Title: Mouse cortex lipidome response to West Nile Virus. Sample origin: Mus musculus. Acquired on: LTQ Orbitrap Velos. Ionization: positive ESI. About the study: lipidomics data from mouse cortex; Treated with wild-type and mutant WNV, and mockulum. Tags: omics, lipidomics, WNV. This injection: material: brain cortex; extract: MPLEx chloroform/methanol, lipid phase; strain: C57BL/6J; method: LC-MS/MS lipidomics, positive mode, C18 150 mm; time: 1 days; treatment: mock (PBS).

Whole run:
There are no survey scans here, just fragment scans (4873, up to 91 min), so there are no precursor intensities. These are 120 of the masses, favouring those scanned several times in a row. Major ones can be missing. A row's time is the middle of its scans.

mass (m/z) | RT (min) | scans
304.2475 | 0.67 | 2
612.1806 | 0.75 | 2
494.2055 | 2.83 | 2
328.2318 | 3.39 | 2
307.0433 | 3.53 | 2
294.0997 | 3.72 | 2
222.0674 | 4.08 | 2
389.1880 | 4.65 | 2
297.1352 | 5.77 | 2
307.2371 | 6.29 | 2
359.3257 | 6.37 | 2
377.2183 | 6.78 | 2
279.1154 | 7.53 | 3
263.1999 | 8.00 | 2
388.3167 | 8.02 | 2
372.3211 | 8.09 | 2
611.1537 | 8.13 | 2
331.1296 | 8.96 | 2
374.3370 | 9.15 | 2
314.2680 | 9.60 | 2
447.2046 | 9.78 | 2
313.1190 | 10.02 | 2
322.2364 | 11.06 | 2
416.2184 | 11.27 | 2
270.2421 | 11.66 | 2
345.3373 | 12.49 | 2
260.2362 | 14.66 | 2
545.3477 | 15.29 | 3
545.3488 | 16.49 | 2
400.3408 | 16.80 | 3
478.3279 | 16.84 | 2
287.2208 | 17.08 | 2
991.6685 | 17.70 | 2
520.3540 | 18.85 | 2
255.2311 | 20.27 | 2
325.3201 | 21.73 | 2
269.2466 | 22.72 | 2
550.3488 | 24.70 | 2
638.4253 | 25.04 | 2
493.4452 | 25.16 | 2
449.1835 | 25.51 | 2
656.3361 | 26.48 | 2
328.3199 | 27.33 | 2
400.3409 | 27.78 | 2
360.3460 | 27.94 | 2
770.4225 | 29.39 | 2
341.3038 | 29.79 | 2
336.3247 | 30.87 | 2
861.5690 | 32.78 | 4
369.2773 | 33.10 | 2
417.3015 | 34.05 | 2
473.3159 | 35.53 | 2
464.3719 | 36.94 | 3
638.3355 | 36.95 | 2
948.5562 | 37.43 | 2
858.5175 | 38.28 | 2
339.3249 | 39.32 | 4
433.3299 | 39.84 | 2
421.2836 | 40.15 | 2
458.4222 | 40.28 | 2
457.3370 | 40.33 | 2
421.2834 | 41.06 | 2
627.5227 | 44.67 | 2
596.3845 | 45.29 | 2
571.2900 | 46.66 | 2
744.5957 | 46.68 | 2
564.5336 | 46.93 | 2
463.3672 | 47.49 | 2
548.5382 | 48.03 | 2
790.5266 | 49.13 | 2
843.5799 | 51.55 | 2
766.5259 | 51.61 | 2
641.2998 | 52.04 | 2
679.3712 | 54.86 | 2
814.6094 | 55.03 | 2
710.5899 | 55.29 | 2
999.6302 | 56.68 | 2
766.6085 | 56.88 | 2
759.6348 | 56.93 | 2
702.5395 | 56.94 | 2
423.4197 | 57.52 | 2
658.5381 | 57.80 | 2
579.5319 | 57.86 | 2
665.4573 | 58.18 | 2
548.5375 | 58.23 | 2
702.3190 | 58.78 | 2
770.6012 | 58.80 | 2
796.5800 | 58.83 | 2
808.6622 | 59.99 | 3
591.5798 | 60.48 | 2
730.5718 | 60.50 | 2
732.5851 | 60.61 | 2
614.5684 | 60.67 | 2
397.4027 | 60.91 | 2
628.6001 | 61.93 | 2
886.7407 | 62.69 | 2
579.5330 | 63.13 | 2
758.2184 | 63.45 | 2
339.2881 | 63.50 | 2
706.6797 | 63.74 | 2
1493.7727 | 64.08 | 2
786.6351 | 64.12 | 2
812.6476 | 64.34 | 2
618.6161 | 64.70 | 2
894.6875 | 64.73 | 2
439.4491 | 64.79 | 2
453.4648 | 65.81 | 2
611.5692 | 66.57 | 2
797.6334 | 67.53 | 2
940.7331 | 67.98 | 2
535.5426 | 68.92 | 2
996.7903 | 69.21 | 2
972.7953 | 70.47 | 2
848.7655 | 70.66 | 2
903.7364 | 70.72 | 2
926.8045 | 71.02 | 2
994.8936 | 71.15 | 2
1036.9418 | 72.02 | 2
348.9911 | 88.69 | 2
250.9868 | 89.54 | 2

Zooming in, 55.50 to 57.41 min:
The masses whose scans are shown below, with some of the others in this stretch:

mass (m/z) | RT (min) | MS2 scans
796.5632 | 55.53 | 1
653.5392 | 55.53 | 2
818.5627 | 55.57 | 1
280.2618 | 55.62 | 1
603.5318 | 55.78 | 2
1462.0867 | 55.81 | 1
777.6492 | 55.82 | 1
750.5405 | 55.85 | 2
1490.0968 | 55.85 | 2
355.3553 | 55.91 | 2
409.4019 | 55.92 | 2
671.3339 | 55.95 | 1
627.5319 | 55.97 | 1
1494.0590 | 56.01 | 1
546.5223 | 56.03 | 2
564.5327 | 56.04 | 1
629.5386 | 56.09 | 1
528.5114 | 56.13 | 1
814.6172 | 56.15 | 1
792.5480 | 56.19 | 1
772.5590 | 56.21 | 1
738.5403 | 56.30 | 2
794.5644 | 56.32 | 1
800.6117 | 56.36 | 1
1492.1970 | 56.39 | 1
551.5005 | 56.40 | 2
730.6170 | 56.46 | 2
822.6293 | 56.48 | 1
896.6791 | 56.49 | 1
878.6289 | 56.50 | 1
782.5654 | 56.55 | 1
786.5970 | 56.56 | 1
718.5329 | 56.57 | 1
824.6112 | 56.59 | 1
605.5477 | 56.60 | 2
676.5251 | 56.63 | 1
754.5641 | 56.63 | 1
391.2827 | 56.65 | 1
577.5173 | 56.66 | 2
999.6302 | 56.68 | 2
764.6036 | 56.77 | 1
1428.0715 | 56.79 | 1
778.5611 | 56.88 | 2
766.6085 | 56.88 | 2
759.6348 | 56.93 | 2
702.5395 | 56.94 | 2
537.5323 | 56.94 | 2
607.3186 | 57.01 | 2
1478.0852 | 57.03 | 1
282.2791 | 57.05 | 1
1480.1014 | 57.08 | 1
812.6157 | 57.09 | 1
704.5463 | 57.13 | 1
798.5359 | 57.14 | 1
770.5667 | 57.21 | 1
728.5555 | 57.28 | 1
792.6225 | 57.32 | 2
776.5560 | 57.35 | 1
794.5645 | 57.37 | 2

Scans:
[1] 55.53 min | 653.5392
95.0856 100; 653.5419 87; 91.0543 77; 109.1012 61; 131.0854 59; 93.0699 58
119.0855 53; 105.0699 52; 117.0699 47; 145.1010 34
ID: Ion formula probably C43H71O4+.

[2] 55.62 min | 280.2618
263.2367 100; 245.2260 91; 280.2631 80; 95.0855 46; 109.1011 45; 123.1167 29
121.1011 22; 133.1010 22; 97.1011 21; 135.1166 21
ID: Ion C18H34NO+, likely [M+H]+ of C18H33NO; structure open.
Fragment ions: m/z 280.2631 precursor; m/z 263.2367 C18H31O+ loss of NH3; m/z 245.2260 C18H29+ loss of H2O + NH3; m/z 135.1166 C10H15+; m/z 133.1010 C10H13+; m/z 123.1167 C9H15+; m/z 121.1011 C9H13+; m/z 109.1011 C8H13+; m/z 97.1011 C7H13+; m/z 95.0855 C7H11+

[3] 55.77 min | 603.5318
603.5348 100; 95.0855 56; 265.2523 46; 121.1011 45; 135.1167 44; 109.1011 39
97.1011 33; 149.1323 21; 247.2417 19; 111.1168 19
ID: The ion is C39H71O4+.
Fragment ions: m/z 603.5348 precursor; m/z 265.2523 C18H33O+; m/z 247.2417 C18H31+; m/z 149.1323 C11H17+; m/z 135.1167 C10H15+; m/z 121.1011 C9H13+; m/z 111.1168 C8H15+; m/z 109.1011 C8H13+; m/z 97.1011 C7H13+; m/z 95.0855 C7H11+

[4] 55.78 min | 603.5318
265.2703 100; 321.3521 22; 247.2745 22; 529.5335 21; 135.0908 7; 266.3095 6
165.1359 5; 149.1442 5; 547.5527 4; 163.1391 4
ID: The ion is C39H71O4+. A better scan would help confirm this.

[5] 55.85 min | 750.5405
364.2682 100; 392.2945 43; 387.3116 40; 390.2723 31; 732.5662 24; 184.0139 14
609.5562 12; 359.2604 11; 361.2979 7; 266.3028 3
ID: The ion is C43H77NO7P+. A better scan would help confirm this.

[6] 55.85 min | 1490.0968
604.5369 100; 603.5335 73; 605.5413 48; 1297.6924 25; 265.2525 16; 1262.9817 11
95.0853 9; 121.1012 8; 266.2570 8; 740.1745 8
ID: By mass alone: 121.1012 C9H13+, 95.0853 C7H11+.

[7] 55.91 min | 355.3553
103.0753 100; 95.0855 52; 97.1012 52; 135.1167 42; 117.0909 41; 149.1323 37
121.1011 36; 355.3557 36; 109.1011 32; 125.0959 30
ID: The ion is C23H47O2+. Likely class: Fatty Acyls.
Fragment ions: m/z 355.3557 precursor; m/z 149.1323 C11H17+; m/z 135.1167 C10H15+; m/z 125.0959 C8H13O+; m/z 121.1011 C9H13+; m/z 117.0909 C6H13O2+; m/z 109.1011 C8H13+; m/z 103.0753 C5H11O2+; m/z 97.1012 C7H13+; m/z 95.0855 C7H11+

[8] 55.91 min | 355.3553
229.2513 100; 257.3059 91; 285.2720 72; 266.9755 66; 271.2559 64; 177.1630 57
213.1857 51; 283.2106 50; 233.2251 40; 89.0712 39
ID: Ion formula probably C23H47O2+. Much of the strong signal is not assigned to this ion.

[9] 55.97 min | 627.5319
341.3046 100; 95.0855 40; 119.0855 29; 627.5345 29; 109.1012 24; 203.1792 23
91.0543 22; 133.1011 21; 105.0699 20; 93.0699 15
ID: Ion C41H71O4+, likely [M+H-H2O]+ of C41H72O5; structure open. Likely class: Glycerolipids.
Fragment ions: m/z 627.5345 precursor; m/z 341.3046 C21H41O3+; m/z 203.1792 C15H23+; m/z 133.1011 C10H13+; m/z 119.0855 C9H11+; m/z 109.1012 C8H13+; m/z 105.0699 C8H9+; m/z 95.0855 C7H11+; m/z 93.0699 C7H9+; m/z 91.0543 C7H7+

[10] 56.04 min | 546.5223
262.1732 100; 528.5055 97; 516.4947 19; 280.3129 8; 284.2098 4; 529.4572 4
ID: Ion formula probably C36H68NO2+.

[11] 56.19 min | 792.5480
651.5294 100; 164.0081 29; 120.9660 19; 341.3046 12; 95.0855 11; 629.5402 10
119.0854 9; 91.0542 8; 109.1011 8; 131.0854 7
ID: PE 40:6, C45H78NO8P, [M+H]+; phosphatidylethanolamine by its class-specific fragments.
Fragment ions: m/z 341.3046 C21H41O3+; m/z 131.0854 C10H11+; m/z 119.0854 C9H11+; m/z 109.1011 C8H13+; m/z 95.0855 C7H11+; m/z 91.0542 C7H7+

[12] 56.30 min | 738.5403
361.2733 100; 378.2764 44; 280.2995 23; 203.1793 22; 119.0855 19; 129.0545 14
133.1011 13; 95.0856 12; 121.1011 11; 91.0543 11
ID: The ion is C42H77NO7P+. Likely class: Glycerophospholipids.
Fragment ions: m/z 378.2764 C19H41NO4P+; m/z 361.2733 C23H37O3+; m/z 280.2995 C19H38N+; m/z 203.1793 C15H23+; m/z 133.1011 C10H13+; m/z 129.0545 C6H9O3+; m/z 121.1011 C9H13+; m/z 119.0855 C9H11+; m/z 95.0856 C7H11+; m/z 91.0543 C7H7+

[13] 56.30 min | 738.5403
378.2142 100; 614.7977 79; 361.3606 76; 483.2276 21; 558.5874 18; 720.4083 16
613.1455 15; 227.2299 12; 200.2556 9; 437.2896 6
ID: Ion formula probably C42H77NO7P+.

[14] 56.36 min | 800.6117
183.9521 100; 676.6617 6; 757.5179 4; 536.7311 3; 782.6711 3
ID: Ion formula probably C45H87NO8P+. A better scan would help confirm this. Much of the strong signal is not assigned to this ion.

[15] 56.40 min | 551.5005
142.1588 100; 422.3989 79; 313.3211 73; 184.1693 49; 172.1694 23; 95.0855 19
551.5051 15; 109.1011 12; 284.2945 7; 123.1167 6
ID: Ion formula probably C35H67O4+. A better scan would help confirm this. Much of the strong signal is not assigned to this ion.

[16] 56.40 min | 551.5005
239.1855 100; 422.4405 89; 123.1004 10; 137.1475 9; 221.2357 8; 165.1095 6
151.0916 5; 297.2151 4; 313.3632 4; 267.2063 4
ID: Ion formula probably C35H67O4+. A better scan would help confirm this.

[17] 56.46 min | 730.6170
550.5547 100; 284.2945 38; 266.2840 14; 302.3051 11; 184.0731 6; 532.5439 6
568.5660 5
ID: Probably HexCer 36:0;O2, C42H83NO8, as [M+H]+.
Fragment ions: m/z 568.5660 C36H74NO3+; m/z 550.5547 C36H72NO2+; m/z 532.5439 C36H70NO+; m/z 302.3051 C18H40NO2+; m/z 284.2945 C18H38NO+; m/z 266.2840 C18H36N+

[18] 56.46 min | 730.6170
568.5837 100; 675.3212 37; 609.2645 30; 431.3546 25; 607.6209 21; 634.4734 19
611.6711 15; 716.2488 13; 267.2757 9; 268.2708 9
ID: The ion is C42H84NO8+. A better scan would help confirm this.

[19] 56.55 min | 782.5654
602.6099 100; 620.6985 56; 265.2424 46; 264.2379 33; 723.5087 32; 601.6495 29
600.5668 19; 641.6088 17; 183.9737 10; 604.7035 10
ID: Ion formula probably C44H81NO8P+. A better scan would help confirm this. Much of the strong signal is not assigned to this ion.

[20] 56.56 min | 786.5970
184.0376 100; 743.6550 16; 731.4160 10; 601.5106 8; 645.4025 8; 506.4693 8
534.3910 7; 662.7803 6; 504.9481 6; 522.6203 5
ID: Ion formula probably C44H85NO8P+. Likely class: Glycerophospholipids.
Fragment ions: m/z 534.3910 C28H57NO6P+; m/z 506.4693 C29H65NO3P+; m/z 184.0376 C4H11NO5P+

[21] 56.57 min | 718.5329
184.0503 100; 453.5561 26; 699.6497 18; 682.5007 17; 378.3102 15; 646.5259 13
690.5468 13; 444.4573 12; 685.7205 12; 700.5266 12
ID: Ion formula probably C39H77NO8P+. A better scan would help confirm this.

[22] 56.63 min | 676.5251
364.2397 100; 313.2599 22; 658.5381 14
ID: Probably PE O-32:1, C37H74NO7P, as [M+H]+.

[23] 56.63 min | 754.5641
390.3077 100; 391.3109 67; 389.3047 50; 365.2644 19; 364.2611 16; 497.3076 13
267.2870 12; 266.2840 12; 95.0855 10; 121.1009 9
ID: By mass alone: 121.1009 C9H13+, 95.0855 C7H11+.

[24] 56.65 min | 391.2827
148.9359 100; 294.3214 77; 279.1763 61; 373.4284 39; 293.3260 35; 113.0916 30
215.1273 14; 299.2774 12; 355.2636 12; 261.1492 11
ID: Ion formula probably C24H39O4+. Much of the strong signal is not assigned to this ion.

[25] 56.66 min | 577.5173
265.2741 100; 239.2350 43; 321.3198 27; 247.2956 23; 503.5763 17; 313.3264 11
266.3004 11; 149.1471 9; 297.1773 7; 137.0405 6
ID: The ion is C37H69O4+. A better scan would help confirm this.

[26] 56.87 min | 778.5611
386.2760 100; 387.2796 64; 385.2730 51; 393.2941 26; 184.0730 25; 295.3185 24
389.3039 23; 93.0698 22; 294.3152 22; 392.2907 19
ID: By mass alone: 93.0698 C7H9+.

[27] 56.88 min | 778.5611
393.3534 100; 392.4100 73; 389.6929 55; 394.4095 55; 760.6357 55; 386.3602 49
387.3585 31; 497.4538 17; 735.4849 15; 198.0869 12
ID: Ion formula probably C45H79NO7P+. The selected precursor is its M+2 isotope peak.

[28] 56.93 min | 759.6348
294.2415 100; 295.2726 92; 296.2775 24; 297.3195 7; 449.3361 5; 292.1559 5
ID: The ion is C43H88N2O6P+. A better scan would help confirm this.

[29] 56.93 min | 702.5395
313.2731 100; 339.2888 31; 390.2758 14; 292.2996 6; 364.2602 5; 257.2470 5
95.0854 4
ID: The ion is C39H77NO7P+. Likely class: Glycerophospholipids.
Fragment ions: m/z 390.2758 C20H41NO4P+; m/z 364.2602 C18H39NO4P+; m/z 339.2888 C21H39O3+; m/z 313.2731 C19H37O3+; m/z 292.2996 C20H38N+; m/z 257.2470 C16H33O2+; m/z 95.0854 C7H11+

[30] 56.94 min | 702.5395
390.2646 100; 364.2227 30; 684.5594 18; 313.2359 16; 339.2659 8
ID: Ion formula probably C39H77NO7P+. A better scan would help confirm this.

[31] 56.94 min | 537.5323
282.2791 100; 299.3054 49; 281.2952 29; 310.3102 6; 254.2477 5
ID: [M+H]+ of C34H68N2O2; a weak lead is N-[2-(hexadecanoylamino)ethyl]hexadecanamide, CCCCCCCCCCCCCCCC(=O)NCCNC(=O)CCCCCCCCCCCCCCC or something close to it. Likely class: Fatty Acyls.
Fragment ions: m/z 310.3102 C20H40NO+; m/z 299.3054 C18H39N2O+; m/z 282.2791 C18H36NO+; m/z 281.2952 C18H37N2+; m/z 254.2477 C16H32NO+

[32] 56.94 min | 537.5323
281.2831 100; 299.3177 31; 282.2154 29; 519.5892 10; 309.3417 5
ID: [M+H]+ of C34H68N2O2; a weak lead is N-[2-(hexadecanoylamino)ethyl]hexadecanamide, CCCCCCCCCCCCCCCC(=O)NCCNC(=O)CCCCCCCCCCCCCCC or something close to it. Likely class: Fatty Acyls. A better scan would help confirm this.
Fragment ions: m/z 281.2831 C19H37O+

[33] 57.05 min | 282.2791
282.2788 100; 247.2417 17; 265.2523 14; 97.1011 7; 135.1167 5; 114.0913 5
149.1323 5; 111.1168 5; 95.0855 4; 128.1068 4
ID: Tentatively the lipid FA 18:1 amide (C18H35NO, [M+H]+).
Fragment ions: m/z 282.2788 precursor; m/z 265.2523 C18H33O+ loss of NH3; m/z 247.2417 C18H31+ loss of H2O + NH3; m/z 149.1323 C11H17+; m/z 135.1167 C10H15+; m/z 128.1068 C7H14NO+; m/z 114.0913 C6H12NO+; m/z 111.1168 C8H15+; m/z 97.1011 C7H13+; m/z 95.0855 C7H11+

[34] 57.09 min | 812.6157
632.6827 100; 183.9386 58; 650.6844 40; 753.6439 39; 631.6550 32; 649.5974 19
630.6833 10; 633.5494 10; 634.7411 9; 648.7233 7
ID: Ion formula probably C46H87NO8P+. A better scan would help confirm this.

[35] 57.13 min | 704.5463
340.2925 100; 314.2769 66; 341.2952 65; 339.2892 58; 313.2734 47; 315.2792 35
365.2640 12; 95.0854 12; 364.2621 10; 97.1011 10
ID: By mass alone: 97.1011 C7H13+, 95.0854 C7H11+.

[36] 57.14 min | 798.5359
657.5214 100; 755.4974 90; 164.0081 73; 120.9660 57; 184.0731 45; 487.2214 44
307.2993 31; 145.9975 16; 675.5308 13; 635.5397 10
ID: The ion is C45H78NNaO7P+. Likely class: Glycerophospholipids.
Fragment ions: m/z 755.4974 C43H73NaO7P+ loss of C2H5N; m/z 487.2214 C25H37NaO6P+; m/z 307.2993 C21H39O+; m/z 164.0081 C2H8NNaO4P+; m/z 145.9975 C2H6NNaO3P+

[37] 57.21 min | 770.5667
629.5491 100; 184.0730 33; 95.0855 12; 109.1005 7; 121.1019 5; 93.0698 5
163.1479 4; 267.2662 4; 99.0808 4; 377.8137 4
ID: The ion is C43H81NO8P+. Likely class: Glycerophospholipids.
Fragment ions: m/z 629.5491 C41H73O4+; m/z 184.0730 C5H15NO4P+; m/z 163.1479 C12H19+; m/z 121.1019 C9H13+; m/z 109.1005 C8H13+; m/z 99.0808 C6H11O+; m/z 95.0855 C7H11+; m/z 93.0698 C7H9+

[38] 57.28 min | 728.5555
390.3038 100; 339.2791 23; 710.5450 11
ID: Tentatively the lipid PE 36:1 (C41H80NO8P, [M+H-H2O]+). A better scan would help confirm this.
Fragment ions: m/z 710.5450 C41H77NO6P+ loss of H2O

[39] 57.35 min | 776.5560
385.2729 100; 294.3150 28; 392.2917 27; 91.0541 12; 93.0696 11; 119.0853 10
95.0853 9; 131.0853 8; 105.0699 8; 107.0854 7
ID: The ion is C45H79NO7P+.
Fragment ions: m/z 392.2917 C20H43NO4P+; m/z 294.3150 C20H40N+; m/z 131.0853 C10H11+; m/z 119.0853 C9H11+; m/z 107.0854 C8H11+; m/z 105.0699 C8H9+; m/z 95.0853 C7H11+; m/z 93.0696 C7H9+; m/z 91.0541 C7H7+

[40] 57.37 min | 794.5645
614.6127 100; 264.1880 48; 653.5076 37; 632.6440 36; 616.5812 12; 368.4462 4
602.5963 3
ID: Ion formula probably C45H81NO8P+. A better scan would help confirm this.

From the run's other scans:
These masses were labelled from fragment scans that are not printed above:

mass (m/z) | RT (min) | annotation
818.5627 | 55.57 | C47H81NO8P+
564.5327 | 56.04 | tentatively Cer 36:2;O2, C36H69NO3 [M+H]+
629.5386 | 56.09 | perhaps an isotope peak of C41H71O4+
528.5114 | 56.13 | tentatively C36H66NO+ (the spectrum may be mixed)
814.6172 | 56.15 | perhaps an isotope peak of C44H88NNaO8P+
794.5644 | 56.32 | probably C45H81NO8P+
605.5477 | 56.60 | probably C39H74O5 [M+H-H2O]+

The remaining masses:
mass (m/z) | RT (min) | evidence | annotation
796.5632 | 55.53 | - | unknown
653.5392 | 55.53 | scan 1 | perhaps an isotope peak of C43H71O4+
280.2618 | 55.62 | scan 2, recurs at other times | probably C18H33NO [M+H]+ (perhaps background, or a peak's tail)
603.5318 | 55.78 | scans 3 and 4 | C39H71O4+
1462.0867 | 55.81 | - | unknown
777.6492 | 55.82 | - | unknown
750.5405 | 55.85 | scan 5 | probably C43H77NO7P+
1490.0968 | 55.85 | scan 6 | unknown
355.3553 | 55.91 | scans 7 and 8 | C23H47O2+
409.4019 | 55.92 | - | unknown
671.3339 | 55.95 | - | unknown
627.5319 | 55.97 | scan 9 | probably C41H72O5 [M+H-H2O]+
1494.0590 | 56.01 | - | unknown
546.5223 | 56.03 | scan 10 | tentatively C36H68NO2+
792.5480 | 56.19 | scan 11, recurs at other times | PE 40:6, C45H78NO8P [M+H]+ (perhaps background, or a peak's tail)
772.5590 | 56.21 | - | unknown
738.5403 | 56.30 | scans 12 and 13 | C42H77NO7P+
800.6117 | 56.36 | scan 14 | tentatively C45H87NO8P+ (the spectrum may be mixed)
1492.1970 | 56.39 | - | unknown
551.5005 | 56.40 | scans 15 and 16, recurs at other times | tentatively C35H67O4+ (the spectrum may be mixed) (perhaps background, or a peak's tail)
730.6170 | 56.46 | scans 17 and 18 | likely HexCer 36:0;O2, C42H83NO8 [M+H]+
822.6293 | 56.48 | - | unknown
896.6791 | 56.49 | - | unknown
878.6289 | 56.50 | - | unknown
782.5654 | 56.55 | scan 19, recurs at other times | tentatively C44H81NO8P+ (the spectrum may be mixed) (perhaps background, or a peak's tail)
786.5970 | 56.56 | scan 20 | tentatively C44H85NO8P+
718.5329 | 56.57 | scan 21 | tentatively C39H77NO8P+
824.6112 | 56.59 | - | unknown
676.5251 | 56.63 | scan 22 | likely PE O-32:1, C37H74NO7P [M+H]+
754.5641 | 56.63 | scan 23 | unknown
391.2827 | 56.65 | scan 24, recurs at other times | tentatively C24H39O4+ (the spectrum may be mixed) (perhaps background, or a peak's tail)
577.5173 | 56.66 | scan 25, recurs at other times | probably C37H69O4+ (perhaps background, or a peak's tail)
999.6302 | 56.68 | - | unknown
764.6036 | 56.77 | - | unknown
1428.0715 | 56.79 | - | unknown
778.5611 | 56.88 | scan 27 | perhaps an isotope peak of C45H79NO7P+
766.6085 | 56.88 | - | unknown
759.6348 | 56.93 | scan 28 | probably C43H88N2O6P+
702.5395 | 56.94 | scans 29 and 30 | C39H77NO7P+
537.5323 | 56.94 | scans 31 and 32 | tentatively N-[2-(hexadecanoylamino)ethyl]hexadecanamide or an isomer, C34H68N2O2 [M+H]+, usually a lab contaminant
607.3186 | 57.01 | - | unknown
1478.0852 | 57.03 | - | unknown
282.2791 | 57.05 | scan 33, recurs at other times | tentatively FA 18:1 amide, C18H35NO [M+H]+, usually a lab contaminant (perhaps background, or a peak's tail)
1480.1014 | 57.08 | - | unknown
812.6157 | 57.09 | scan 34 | tentatively C46H87NO8P+
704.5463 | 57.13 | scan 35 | unknown
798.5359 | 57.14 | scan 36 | C45H78NNaO7P+
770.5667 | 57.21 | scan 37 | C43H81NO8P+
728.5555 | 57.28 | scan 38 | tentatively PE 36:1, C41H80NO8P [M+H-H2O]+
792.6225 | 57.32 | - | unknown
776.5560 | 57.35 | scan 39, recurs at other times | C45H79NO7P+ (perhaps background, or a peak's tail)
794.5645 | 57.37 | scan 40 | tentatively C45H81NO8P+